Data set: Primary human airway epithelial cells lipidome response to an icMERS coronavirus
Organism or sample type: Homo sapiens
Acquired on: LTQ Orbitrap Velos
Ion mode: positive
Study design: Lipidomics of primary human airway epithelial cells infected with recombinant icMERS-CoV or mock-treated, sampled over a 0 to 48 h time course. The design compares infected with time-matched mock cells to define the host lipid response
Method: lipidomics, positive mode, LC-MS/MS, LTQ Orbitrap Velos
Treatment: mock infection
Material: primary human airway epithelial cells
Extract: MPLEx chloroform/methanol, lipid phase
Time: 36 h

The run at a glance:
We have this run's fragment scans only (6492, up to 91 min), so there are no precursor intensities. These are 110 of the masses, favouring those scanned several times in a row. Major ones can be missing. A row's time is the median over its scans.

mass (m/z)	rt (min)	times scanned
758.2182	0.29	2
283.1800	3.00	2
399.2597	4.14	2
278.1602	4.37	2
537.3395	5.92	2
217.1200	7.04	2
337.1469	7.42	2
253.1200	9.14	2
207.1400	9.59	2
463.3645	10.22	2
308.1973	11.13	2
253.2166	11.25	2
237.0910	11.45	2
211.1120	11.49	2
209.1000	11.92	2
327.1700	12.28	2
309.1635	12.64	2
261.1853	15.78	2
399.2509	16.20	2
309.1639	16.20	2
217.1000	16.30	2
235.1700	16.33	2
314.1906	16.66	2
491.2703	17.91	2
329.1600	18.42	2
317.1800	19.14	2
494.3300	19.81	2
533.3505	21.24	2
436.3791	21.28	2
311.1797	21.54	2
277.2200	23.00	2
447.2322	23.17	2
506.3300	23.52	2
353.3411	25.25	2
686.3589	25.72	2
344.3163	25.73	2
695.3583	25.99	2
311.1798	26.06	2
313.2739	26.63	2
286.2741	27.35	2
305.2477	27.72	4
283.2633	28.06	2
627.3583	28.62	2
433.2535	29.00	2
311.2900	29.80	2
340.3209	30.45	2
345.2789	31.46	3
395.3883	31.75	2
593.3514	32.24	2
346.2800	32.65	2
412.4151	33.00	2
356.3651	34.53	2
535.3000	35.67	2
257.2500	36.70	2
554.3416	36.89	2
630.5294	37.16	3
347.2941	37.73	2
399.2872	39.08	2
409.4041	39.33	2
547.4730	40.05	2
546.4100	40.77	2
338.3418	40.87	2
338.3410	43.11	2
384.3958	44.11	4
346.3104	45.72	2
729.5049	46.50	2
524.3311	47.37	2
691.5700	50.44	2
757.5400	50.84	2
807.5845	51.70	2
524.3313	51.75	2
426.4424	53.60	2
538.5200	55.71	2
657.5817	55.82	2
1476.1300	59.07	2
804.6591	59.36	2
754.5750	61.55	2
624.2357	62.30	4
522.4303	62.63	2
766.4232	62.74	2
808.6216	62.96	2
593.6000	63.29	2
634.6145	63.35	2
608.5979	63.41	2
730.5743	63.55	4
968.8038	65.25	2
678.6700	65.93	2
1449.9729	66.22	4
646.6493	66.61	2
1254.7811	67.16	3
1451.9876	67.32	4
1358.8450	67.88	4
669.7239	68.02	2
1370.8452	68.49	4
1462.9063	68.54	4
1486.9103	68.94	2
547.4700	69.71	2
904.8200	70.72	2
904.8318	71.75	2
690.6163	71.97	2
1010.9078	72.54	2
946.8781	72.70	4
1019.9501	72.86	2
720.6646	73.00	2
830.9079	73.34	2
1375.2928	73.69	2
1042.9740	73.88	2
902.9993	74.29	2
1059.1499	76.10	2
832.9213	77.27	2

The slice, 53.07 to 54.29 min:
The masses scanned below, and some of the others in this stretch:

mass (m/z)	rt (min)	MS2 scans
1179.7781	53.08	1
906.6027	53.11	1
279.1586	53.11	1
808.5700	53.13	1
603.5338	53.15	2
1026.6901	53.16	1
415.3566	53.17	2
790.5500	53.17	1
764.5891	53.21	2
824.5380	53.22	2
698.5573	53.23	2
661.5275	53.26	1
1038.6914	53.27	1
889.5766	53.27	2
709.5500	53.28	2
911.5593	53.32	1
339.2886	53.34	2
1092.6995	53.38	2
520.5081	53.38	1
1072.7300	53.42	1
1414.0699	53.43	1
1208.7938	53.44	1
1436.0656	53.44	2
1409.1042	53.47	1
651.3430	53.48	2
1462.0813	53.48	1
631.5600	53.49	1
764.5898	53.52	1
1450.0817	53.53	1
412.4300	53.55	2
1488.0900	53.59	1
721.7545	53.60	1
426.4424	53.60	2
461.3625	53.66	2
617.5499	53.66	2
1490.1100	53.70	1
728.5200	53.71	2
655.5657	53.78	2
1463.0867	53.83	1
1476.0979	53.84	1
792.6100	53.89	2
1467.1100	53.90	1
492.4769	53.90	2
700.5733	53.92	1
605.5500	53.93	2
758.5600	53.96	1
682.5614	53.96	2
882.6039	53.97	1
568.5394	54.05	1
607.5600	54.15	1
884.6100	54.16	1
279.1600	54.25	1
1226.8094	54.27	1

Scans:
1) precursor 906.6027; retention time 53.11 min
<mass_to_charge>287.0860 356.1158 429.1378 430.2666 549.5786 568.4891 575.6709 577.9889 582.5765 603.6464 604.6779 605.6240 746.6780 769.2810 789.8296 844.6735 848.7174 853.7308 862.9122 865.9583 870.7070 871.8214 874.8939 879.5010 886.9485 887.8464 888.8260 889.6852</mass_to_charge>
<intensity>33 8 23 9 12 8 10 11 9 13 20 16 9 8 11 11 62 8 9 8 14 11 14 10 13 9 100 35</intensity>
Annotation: Tentative composition C47H89NO13P+. Another ion of the same compound would help confirm this. Some main peaks are unassigned, so the spectrum may be mixed.

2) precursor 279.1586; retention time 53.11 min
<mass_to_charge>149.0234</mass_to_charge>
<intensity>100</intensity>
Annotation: Likely formula C16H22O4 ([M+H]+, ion C16H23O4+). Confidence 0.99. Class: Benzene and substituted derivatives.
Peaks: 149.0234 C8H5O3+

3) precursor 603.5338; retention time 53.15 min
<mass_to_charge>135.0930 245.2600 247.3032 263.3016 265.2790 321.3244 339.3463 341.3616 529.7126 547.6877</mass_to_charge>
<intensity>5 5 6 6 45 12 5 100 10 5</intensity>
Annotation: Composition C39H71O4+; not identified further. This scan alone may not settle the call.

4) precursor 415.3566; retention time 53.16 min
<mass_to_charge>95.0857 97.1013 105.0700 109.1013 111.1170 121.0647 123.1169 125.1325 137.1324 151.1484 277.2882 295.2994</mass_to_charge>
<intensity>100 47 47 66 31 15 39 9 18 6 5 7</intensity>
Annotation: Tentative composition C28H47O2+. Confidence 0.81.
Peaks: 95.0857 C7H11+; 97.1013 C7H13+; 105.0700 C8H9+; 109.1013 C8H13+; 111.1170 C8H15+; 121.0647 C8H9O+; 123.1169 C9H15+; 125.1325 C9H17+; 137.1324 C10H17+; 151.1484 C11H19+; 277.2882 C20H37+; 295.2994 C20H39O+

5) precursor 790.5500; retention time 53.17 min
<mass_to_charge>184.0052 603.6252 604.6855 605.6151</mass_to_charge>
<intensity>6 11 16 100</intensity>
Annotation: Tentative composition C42H79NO10P+. The selected precursor is its M+2 isotope peak.

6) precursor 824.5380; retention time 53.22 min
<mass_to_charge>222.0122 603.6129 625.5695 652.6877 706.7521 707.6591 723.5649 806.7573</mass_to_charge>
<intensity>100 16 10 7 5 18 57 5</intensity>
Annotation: Composition C43H80NNaO10P+; not identified further. This scan alone may not settle the call.

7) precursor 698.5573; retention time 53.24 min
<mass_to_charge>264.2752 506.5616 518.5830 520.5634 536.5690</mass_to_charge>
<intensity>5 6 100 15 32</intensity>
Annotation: Composition C40H76NO8+; not identified further. This scan alone may not settle the call.

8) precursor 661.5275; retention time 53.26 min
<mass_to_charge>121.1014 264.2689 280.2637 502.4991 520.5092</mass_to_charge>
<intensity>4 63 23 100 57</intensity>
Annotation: Likely the lipid PE-Cer 34:1;O2 (C36H73N2O6P, [M+H]+). Confidence 0.83.
Peaks: 121.1014 C9H13+; 264.2689 C18H34N+; 280.2637 C18H34NO+; 502.4991 C34H64NO+; 520.5092 C34H66NO2+

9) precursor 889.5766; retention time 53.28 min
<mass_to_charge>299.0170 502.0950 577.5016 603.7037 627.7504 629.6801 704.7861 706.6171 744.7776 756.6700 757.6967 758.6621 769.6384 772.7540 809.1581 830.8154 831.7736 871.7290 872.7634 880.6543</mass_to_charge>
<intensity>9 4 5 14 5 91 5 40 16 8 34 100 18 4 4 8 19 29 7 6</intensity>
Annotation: Tentative composition C47H86O13P+. Another ion of the same compound would help confirm this. Some main peaks are unassigned, so the spectrum may be mixed.

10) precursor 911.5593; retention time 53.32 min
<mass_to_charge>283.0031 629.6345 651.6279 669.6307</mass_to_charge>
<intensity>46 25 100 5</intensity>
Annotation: Tentative composition C47H85NaO13P+. This scan alone may not settle the call. Confidence 0.72.
Peaks: 651.6279 C42H83O4+

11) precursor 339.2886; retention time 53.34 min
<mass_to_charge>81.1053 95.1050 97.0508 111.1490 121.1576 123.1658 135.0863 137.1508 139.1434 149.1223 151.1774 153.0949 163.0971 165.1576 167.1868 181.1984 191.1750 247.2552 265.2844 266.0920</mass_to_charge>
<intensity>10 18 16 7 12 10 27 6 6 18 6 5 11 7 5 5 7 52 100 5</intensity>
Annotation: Composition C21H39O3+; not identified further. This scan alone may not settle the call. Some main peaks are unassigned, so the spectrum may be mixed.

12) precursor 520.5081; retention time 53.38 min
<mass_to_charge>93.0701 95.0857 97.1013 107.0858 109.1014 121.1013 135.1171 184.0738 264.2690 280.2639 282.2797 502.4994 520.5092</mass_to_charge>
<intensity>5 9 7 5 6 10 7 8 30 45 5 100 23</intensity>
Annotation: Composition C34H66NO2+; not identified further. Confidence 1.00. Class: Sphingolipids.
Peaks: 93.0701 C7H9+; 95.0857 C7H11+; 97.1013 C7H13+; 107.0858 C8H11+; 109.1014 C8H13+; 121.1013 C9H13+; 135.1171 C10H15+; 264.2690 C18H34N+; 280.2639 C18H34NO+; 282.2797 C18H36NO+; 502.4994 C34H64NO+ (H2O lost); 520.5092 precursor

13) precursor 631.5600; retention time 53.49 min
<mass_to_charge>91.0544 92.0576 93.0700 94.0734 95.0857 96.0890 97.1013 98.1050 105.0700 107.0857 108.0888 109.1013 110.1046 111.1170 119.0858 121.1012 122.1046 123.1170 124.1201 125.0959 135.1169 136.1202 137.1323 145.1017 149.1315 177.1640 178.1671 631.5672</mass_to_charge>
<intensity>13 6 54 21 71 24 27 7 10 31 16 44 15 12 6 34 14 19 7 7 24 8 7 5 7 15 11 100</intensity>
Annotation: Low-mass fragments fit 145.1017 C11H13+, 137.1323 C10H17+, 135.1169 C10H15+, 123.1170 C9H15+, 121.1012 C9H13+, 119.0858 C9H11+, 111.1170 C8H15+, 109.1013 C8H13+, 107.0857 C8H11+, 105.0700 C8H9+, 97.1013 C7H13+, 95.0857 C7H11+, 93.0700 C7H9+, 91.0544 C7H7+. Commonly read as 91.0544 (benzyl or tropylium), though other structures fit. No formula scored well. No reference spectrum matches.

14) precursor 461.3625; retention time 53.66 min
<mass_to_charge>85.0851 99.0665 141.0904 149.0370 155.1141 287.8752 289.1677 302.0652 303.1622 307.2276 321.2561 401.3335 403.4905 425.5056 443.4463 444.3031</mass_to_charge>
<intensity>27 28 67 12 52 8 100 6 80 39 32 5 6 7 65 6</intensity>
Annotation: Tentative composition C29H49O4+.

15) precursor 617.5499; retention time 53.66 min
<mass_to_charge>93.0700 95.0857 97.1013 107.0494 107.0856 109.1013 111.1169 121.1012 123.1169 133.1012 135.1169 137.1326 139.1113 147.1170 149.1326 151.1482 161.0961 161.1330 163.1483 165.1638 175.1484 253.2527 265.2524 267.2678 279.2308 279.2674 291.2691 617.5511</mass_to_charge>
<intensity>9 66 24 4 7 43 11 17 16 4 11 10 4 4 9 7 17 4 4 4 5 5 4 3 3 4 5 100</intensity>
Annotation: Composition C40H73O4+; not identified further. Confidence 0.94. Class: Glycerolipids.
Peaks: 93.0700 C7H9+; 95.0857 C7H11+; 97.1013 C7H13+; 107.0494 C7H7O+; 107.0856 C8H11+; 109.1013 C8H13+; 111.1169 C8H15+; 121.1012 C9H13+; 123.1169 C9H15+; 133.1012 C10H13+; 135.1169 C10H15+; 137.1326 C10H17+; 139.1113 C9H15O+; 147.1170 C11H15+; 149.1326 C11H17+; 151.1482 C11H19+; 161.0961 C11H13O+; 161.1330 C12H17+; 163.1483 C12H19+; 165.1638 C12H21+; 175.1484 C13H19+; 253.2527 C17H33O+; 265.2524 C18H33O+; 267.2678 C18H35O+; 279.2308 C18H31O2+; 279.2674 C19H35O+; 291.2691 C20H35O+; 617.5511 precursor

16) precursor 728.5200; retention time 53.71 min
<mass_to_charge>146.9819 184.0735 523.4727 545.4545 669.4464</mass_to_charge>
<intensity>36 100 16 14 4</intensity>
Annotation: Tentative composition C38H76NNaO8P+. Confidence 0.87. Class: Glycerophospholipids.
Peaks: 146.9819 C2H5NaO4P+; 669.4464 C35H67NaO8P+ (C3H9N lost)

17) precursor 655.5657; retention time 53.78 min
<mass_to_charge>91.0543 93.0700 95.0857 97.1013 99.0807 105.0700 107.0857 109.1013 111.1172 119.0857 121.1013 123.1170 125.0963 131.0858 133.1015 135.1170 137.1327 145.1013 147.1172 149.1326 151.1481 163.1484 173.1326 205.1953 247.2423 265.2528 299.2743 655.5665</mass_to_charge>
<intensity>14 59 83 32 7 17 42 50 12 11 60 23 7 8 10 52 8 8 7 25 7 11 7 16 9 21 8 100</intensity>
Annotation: Likely formula C43H76O5 ([M+H-H2O]+, ion C43H75O4+). Confidence 0.75.
Peaks: 91.0543 C7H7+; 93.0700 C7H9+; 95.0857 C7H11+; 97.1013 C7H13+; 99.0807 C6H11O+; 105.0700 C8H9+; 107.0857 C8H11+; 109.1013 C8H13+; 111.1172 C8H15+; 119.0857 C9H11+; 121.1013 C9H13+; 123.1170 C9H15+; 125.0963 C8H13O+; 131.0858 C10H11+; 133.1015 C10H13+; 135.1170 C10H15+; 137.1327 C10H17+; 145.1013 C11H13+; 147.1172 C11H15+; 149.1326 C11H17+; 151.1481 C11H19+; 163.1484 C12H19+; 173.1326 C13H17+; 205.1953 C15H25+; 247.2423 C18H31+; 265.2528 C18H33O+; 299.2743 C22H35+; 655.5665 precursor

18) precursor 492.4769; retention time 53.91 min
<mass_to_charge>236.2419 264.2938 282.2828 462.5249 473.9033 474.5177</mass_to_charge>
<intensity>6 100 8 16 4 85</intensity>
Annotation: Composition C32H62NO2+; not identified further. This scan alone may not settle the call. Some main peaks are unassigned, so the spectrum may be mixed.

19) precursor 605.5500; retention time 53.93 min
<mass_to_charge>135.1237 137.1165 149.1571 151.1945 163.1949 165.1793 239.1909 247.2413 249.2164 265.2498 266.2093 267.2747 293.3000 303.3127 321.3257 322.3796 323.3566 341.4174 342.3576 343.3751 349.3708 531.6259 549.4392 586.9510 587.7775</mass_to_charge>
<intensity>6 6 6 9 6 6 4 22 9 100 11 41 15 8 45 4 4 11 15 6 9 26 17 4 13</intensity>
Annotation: Tentative composition C39H73O4+.

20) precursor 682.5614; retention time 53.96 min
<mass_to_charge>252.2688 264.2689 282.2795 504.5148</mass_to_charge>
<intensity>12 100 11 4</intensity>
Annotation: Likely the lipid HexCer 34:1;O2 (C40H77NO8, [M+H-H2O]+). Confidence 0.73.
Peaks: 252.2688 C17H34N+; 264.2689 C18H34N+; 282.2795 C18H36NO+; 504.5148 C34H66NO+

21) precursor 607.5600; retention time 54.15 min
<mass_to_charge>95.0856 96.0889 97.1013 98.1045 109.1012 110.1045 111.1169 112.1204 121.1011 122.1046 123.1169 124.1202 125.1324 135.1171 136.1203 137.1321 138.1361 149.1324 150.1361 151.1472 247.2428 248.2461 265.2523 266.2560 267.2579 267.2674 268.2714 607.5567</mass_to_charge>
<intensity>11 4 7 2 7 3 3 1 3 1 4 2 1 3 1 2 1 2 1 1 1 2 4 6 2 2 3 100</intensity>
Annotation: Low-mass fragments fit 149.1324 C11H17+, 137.1321 C10H17+, 135.1171 C10H15+, 125.1324 C9H17+, 123.1169 C9H15+, 121.1011 C9H13+, 111.1169 C8H15+, 109.1012 C8H13+, 97.1013 C7H13+, 95.0856 C7H11+. No formula scored well. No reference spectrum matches.

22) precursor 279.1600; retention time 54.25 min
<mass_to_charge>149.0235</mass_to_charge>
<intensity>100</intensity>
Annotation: Likely formula C16H22O4 ([M+H]+, ion C16H23O4+). Confidence 0.99. Class: Benzene and substituted derivatives.
Peaks: 149.0235 C8H5O3+

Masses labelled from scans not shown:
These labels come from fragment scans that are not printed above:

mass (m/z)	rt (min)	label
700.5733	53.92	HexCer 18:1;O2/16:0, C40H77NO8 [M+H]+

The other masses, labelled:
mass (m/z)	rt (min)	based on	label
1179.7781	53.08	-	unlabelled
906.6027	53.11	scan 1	tentatively C47H89NO13P+ (the spectrum may be mixed)
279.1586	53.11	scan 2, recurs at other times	probably C16H22O4 [M+H]+ (perhaps background, or a peak's tail)
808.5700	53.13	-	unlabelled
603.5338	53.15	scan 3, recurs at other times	probably C39H71O4+ (perhaps background, or a peak's tail)
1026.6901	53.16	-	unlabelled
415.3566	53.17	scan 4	tentatively C28H47O2+
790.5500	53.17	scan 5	perhaps an isotope peak of C42H79NO10P+
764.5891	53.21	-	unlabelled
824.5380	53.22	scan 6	probably C43H80NNaO10P+
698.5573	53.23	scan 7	probably C40H76NO8+
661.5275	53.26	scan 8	likely PE-Cer 34:1;O2, C36H73N2O6P [M+H]+
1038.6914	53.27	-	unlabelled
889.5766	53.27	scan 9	tentatively C47H86O13P+ (the spectrum may be mixed)
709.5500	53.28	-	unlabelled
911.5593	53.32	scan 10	tentatively C47H85NaO13P+
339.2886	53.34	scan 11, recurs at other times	probably C21H39O3+ (the spectrum may be mixed) (perhaps background, or a peak's tail)
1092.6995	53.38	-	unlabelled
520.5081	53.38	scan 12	C34H66NO2+
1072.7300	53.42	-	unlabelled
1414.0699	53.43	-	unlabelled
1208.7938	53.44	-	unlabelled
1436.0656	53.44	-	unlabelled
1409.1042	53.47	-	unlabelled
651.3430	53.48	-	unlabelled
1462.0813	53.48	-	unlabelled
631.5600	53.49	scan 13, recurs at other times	unlabelled (perhaps background, or a peak's tail)
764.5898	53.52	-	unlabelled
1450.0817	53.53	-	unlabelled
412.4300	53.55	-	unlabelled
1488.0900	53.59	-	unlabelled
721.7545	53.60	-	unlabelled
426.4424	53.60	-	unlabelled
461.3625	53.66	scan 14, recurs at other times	tentatively C29H49O4+ (perhaps background, or a peak's tail)
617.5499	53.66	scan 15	C40H73O4+
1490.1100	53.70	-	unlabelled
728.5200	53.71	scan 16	tentatively C38H76NNaO8P+
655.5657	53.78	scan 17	probably C43H76O5 [M+H-H2O]+
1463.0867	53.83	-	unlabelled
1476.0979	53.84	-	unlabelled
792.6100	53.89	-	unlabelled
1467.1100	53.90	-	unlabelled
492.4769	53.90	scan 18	probably C32H62NO2+ (the spectrum may be mixed)
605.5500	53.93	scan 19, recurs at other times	tentatively C39H73O4+ (perhaps background, or a peak's tail)
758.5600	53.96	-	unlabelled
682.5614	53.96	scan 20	likely HexCer 34:1;O2, C40H77NO8 [M+H-H2O]+
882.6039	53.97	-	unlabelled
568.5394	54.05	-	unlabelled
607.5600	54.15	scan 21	unlabelled
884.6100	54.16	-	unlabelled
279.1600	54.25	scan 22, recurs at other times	probably C16H22O4 [M+H]+ (perhaps background, or a peak's tail)
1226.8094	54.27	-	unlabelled